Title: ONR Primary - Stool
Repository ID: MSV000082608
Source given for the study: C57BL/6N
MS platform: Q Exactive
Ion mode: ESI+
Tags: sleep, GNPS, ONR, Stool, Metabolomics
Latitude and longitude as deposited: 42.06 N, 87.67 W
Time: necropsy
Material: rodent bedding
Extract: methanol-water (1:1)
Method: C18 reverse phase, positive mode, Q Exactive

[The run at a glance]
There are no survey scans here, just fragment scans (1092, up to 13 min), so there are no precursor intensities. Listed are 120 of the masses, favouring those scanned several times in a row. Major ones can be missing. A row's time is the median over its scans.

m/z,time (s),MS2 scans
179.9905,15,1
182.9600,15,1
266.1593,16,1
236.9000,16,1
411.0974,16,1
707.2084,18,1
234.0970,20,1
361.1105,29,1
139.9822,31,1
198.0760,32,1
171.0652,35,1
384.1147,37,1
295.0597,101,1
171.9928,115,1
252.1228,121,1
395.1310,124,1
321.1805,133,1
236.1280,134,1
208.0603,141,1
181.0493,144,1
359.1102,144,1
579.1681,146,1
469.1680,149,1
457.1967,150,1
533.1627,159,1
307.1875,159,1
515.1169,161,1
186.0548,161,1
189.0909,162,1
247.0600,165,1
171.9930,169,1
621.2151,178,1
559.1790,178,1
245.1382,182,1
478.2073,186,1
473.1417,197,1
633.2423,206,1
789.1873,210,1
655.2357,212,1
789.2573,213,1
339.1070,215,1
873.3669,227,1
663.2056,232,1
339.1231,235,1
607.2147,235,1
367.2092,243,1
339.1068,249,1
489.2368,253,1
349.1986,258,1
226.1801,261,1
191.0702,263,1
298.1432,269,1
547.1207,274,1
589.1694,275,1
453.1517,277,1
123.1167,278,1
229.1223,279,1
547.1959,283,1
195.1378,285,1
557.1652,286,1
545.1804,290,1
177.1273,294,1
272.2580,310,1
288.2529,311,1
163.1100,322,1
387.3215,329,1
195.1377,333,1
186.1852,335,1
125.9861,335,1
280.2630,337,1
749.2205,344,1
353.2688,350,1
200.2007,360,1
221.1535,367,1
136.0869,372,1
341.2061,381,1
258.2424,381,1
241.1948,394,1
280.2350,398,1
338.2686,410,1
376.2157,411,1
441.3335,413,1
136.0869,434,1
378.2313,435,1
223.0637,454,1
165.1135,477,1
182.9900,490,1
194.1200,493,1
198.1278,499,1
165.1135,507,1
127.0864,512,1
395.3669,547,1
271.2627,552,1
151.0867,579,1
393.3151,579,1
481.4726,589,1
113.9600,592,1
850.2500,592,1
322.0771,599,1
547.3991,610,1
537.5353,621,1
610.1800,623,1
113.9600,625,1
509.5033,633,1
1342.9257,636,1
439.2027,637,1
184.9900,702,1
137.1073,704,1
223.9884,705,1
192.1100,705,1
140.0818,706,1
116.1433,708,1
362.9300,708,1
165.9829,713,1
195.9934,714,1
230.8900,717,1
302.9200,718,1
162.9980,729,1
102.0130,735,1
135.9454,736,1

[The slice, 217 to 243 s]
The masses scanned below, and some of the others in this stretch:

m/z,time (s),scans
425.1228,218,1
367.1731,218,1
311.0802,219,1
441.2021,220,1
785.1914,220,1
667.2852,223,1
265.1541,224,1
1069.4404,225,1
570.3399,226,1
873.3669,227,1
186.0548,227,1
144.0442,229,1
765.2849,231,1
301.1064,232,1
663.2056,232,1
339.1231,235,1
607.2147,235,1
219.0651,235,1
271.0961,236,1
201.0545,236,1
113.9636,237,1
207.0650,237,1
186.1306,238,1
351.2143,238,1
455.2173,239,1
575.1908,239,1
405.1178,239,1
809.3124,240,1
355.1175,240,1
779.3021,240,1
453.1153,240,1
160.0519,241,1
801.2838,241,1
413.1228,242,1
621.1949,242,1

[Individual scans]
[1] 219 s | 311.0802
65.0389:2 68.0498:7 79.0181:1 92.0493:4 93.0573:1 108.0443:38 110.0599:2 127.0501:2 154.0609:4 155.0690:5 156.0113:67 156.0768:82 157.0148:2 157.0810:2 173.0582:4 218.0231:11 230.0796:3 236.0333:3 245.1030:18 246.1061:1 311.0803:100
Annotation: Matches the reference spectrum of Sulfadimethoxine. Formula C12H14N4O4S, ion [M+H]+, structure O=S(=O)(Nc1cc(OC)nc(OC)n1)c1ccc(N)cc1. The spectrum does not separate it from Sulfadoxine (COc1ncnc(NS(=O)(=O)c2ccc(N)cc2)c1OC). Compound class: Benzene and substituted derivatives.
Peak assignments: 65.0389 C5H5+ | 92.0493 C6H6N+ | 108.0443 C6H6NO+ | 110.0599 C6H8NO+ | 127.0501 C5H7N2O2+ (C7H8N2O2S lost) | 154.0609 C6H8N3O2+ (C6H7NO2S lost) | 156.0113 C6H6NO2S+ (C6H9N3O2 lost) | 156.0768 C6H10N3O2+ (C6H5NO2S lost) | 218.0231 C6H8N3O4S+ (C6H7N lost) | 245.1030 C12H13N4O2+ (H2O2S lost) | 311.0803 precursor

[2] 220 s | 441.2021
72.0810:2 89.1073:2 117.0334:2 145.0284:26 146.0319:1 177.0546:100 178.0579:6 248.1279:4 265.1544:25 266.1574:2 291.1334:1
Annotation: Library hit: Diferuloyl putrescine; C24H28N2O6; [M+H]+; COc1cc(C=CC(=O)NCCCCNC(=O)C=Cc2ccc(O)c(OC)c2)ccc1O. Class: Phenols.
Peak assignments: 117.0334 C8H5O+ | 145.0284 C9H5O2+ | 177.0546 C10H9O3+ feruloyl acylium | 248.1279 C14H18NO3+ (piece *CCCCNC(=O)C=Cc1ccc(O)c(OC)c1) | 265.1544 C14H21N2O3+ (piece *NCCCCNC(=O)C=Cc1ccc(O)c(OC)c1) | 291.1334 C15H19N2O4+ (piece *C(=O)NCCCCNC(=O)C=Cc1ccc(O)c(OC)c1)

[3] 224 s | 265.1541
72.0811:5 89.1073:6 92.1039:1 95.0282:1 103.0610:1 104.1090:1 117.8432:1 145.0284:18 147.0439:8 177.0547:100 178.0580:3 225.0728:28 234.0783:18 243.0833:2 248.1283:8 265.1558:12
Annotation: C14H20N2O3, [M+H]+: Feruloylputrescine or an isomer (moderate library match). COc1cc(C=CC(=O)NCCCCN)ccc1O. Compound class: Phenylpropanoids and polyketides > Cinnamic acids and derivatives.
Peak assignments: 72.0811 C4H10N+ (C10H11NO3 lost) | 89.1073 C4H13N2+ (C10H8O3 lost) | 145.0284 C9H5O2+ | 177.0547 C10H9O3+ (C4H12N2 lost) | 248.1283 C14H18NO3+ (NH3 lost) | 265.1558 precursor

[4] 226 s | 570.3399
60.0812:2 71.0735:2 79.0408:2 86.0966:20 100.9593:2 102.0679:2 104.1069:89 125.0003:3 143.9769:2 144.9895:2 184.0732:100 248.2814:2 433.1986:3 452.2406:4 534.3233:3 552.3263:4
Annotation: Tentatively the lipid LPC 18:1;O3 (C26H52NO10P, [M+H]+).
Peak assignments: 86.0966 C5H12N+ | 104.1069 C5H14NO+ | 184.0732 C5H15NO4P+

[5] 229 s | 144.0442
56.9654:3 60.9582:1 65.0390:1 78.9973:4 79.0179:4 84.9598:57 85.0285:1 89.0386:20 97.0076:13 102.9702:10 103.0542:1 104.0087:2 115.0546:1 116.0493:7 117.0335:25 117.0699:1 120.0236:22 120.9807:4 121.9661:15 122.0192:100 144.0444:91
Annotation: Ion formula probably C9H6NO+. Another ion of the same compound would help confirm this. Much of the strong signal is not assigned to this ion.

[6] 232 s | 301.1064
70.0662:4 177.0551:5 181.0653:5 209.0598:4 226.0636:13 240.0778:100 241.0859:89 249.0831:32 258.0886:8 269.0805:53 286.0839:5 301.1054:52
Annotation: [M+H]+ of C17H16O5; a weak lead is 3,4,6-trimethoxyphenanthrene-2,7-diol, COc1cc2c(ccc3cc(O)c(OC)c(OC)c32)cc1O or something close to it.
Peak assignments: 177.0551 C10H9O3+ (C7H8O2 lost) | 181.0653 C13H9O+ (C4H8O4 lost) | 209.0598 C14H9O2+ (C3H8O3 lost) | 240.0778 C15H12O3+• | 241.0859 C15H13O3+ (C2H4O2 lost) | 269.0805 C16H13O4+ (CH4O lost) | 301.1054 precursor

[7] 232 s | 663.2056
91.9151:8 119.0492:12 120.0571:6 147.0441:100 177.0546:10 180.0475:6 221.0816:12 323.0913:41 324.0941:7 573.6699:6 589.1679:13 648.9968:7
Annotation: Ranked ion formulas (unconfirmed): C35H35O13+ 0.63. Top candidate: [M+H]+ of C35H34O13. Assuming C35H35O13+: assigned ions: 589.1679 C32H29O11+, 323.0913 C19H15O5+, 221.0816 C12H13O4+, 177.0546 C10H9O3+, 147.0441 C9H7O2+, 119.0492 C8H7O+. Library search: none.

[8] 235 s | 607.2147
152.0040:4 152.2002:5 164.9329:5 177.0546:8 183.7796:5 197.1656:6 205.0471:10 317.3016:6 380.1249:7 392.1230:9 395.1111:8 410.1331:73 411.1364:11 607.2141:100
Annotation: Ion C31H36NaO11+, likely [M+Na]+ of C31H36O11; structure open.
Peak assignments: 177.0546 C10H9O3+ | 205.0471 C9H10NaO4+ | 392.1230 C21H21NaO6+• | 410.1331 C21H23NaO7+• | 607.2141 precursor
Chance of each structure for C31H36O11 [M+Na]+: 25% buddlenol B, COc1cc(C(O)C(CO)Oc2c(OC)cc(C3Oc4c(OC)cc(C=CCO)cc4C3CO)cc2OC)ccc1O | 23% Hedyotol C, COc1cc(C(O)C(CO)Oc2c(OC)cc(C3OCC4C(c5ccc(O)c(OC)c5)OCC34)cc2OC)ccc1O | 52% none of these

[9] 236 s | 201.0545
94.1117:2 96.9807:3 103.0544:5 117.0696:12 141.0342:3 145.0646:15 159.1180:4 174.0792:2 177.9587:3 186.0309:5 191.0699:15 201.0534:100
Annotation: Ion formula probably C12H9O3+.
Peak assignments: 103.0544 C8H7+ (C4H2O3 lost) | 117.0696 C9H9+ (C3O3 lost) | 145.0646 C10H9O+ (C2O2 lost) | 186.0309 C11H6O3+• | 201.0534 precursor
Chance of each structure for C12H8O3 [M+H]+: 11% 8H-pyrano[2,3-f]chromen-2-one, O=c1ccc2ccc3c(c2o1)C=CCO3 | 4% 2-methylfuro[3,2-g]chromen-7-one, Cc1cc2cc3ccc(=O)oc3cc2o1 | 3% 2H-furo[2,3-h]chromene-3-carbaldehyde, O=CC1=Cc2ccc3occc3c2OC1 | 82% none of these

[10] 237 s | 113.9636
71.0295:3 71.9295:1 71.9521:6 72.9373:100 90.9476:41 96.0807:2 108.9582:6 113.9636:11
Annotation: Likely iron adduct ion: FeC2H4NO+.

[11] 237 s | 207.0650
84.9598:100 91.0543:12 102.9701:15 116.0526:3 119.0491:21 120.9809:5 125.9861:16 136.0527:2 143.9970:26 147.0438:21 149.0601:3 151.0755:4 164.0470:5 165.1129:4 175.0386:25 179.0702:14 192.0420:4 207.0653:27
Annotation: Ion formula probably C11H11O4+. Much of the strong signal is not assigned to this ion.

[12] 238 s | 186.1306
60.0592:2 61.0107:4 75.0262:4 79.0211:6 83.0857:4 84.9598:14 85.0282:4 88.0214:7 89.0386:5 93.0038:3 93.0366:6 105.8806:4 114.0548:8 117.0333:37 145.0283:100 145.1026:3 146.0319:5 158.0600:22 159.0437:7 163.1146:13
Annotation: No formula scored well. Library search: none.

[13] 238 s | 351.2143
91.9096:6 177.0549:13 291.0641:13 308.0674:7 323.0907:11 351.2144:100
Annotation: Ion formula probably C18H32NaO5+. Another ion of the same compound would help confirm this.

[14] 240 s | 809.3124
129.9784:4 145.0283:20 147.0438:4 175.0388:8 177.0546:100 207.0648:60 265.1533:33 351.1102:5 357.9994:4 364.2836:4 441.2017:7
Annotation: Ion formula probably C41H49N2O15+.
Peak assignments: 145.0283 C9H5O2+ | 147.0438 C9H7O2+ | 175.0388 C10H7O3+ | 177.0546 C10H9O3+ | 207.0648 C11H11O4+ | 364.2836 C22H38NO3+ | 441.2017 C24H29N2O6+

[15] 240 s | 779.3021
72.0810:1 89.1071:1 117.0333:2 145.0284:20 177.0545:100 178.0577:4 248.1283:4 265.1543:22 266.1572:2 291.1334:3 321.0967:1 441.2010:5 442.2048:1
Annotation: Ion C40H47N2O14+, likely [M+H]+ of C40H46N2O14; structure open. Class: Cinnamic acids and derivatives.
Peak assignments: 145.0284 C9H5O2+ | 177.0545 C10H9O3+ | 265.1543 C14H21N2O3+ | 441.2010 C24H29N2O6+

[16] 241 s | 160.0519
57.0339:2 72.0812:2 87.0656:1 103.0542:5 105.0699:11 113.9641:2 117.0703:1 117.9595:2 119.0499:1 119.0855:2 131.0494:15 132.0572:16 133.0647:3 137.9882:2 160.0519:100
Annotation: Precursor loses CO to 132.0572. Low-mass fragments fit 103.0542 C8H7+, 72.0812 C4H10N+, 57.0339 C3H5O+. No formula scored well. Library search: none.

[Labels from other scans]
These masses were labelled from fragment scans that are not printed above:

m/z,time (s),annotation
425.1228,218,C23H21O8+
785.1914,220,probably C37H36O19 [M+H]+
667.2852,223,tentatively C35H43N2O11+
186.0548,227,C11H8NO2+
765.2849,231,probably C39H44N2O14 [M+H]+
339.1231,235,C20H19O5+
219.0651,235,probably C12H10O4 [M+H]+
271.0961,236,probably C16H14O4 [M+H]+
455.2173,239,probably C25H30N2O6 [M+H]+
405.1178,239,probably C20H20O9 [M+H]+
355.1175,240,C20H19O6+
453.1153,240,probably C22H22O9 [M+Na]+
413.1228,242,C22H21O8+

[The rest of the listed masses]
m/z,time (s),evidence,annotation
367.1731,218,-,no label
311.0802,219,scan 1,"putatively Sulfadimethoxine or an isomer, C12H14N4O4S [M+H]+, often an added standard"
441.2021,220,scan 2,"putatively Diferuloyl putrescine, C24H28N2O6 [M+H]+"
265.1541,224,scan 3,"tentatively Feruloylputrescine or an isomer, C14H20N2O3 [M+H]+"
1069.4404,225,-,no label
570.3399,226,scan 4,"tentatively LPC 18:1;O3, C26H52NO10P [M+H]+"
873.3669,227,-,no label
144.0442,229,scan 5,tentatively C9H6NO+ (the spectrum may be mixed)
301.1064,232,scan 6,"tentatively 3,4,6-trimethoxyphenanthrene-2,7-diol or an isomer, C17H16O5 [M+H]+"
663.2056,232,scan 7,no label
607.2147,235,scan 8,probably C31H36O11 [M+Na]+
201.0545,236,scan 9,tentatively C12H9O3+
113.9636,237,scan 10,probably an iron adduct ion
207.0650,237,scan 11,tentatively C11H11O4+ (the spectrum may be mixed)
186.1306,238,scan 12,no label
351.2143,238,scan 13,tentatively C18H32NaO5+
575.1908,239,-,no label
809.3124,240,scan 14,tentatively C41H49N2O15+
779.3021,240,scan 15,probably C40H46N2O14 [M+H]+
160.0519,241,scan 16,no label
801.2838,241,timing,probably [M+Na]+ of the molecule that gives 779.3021 (C40H46N2O14)
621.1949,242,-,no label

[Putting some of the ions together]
- At 240 s, 2 masses probably come from one molecule, C40H46N2O14: 779.3021 [M+H]+ and 801.2838 [M+Na]+.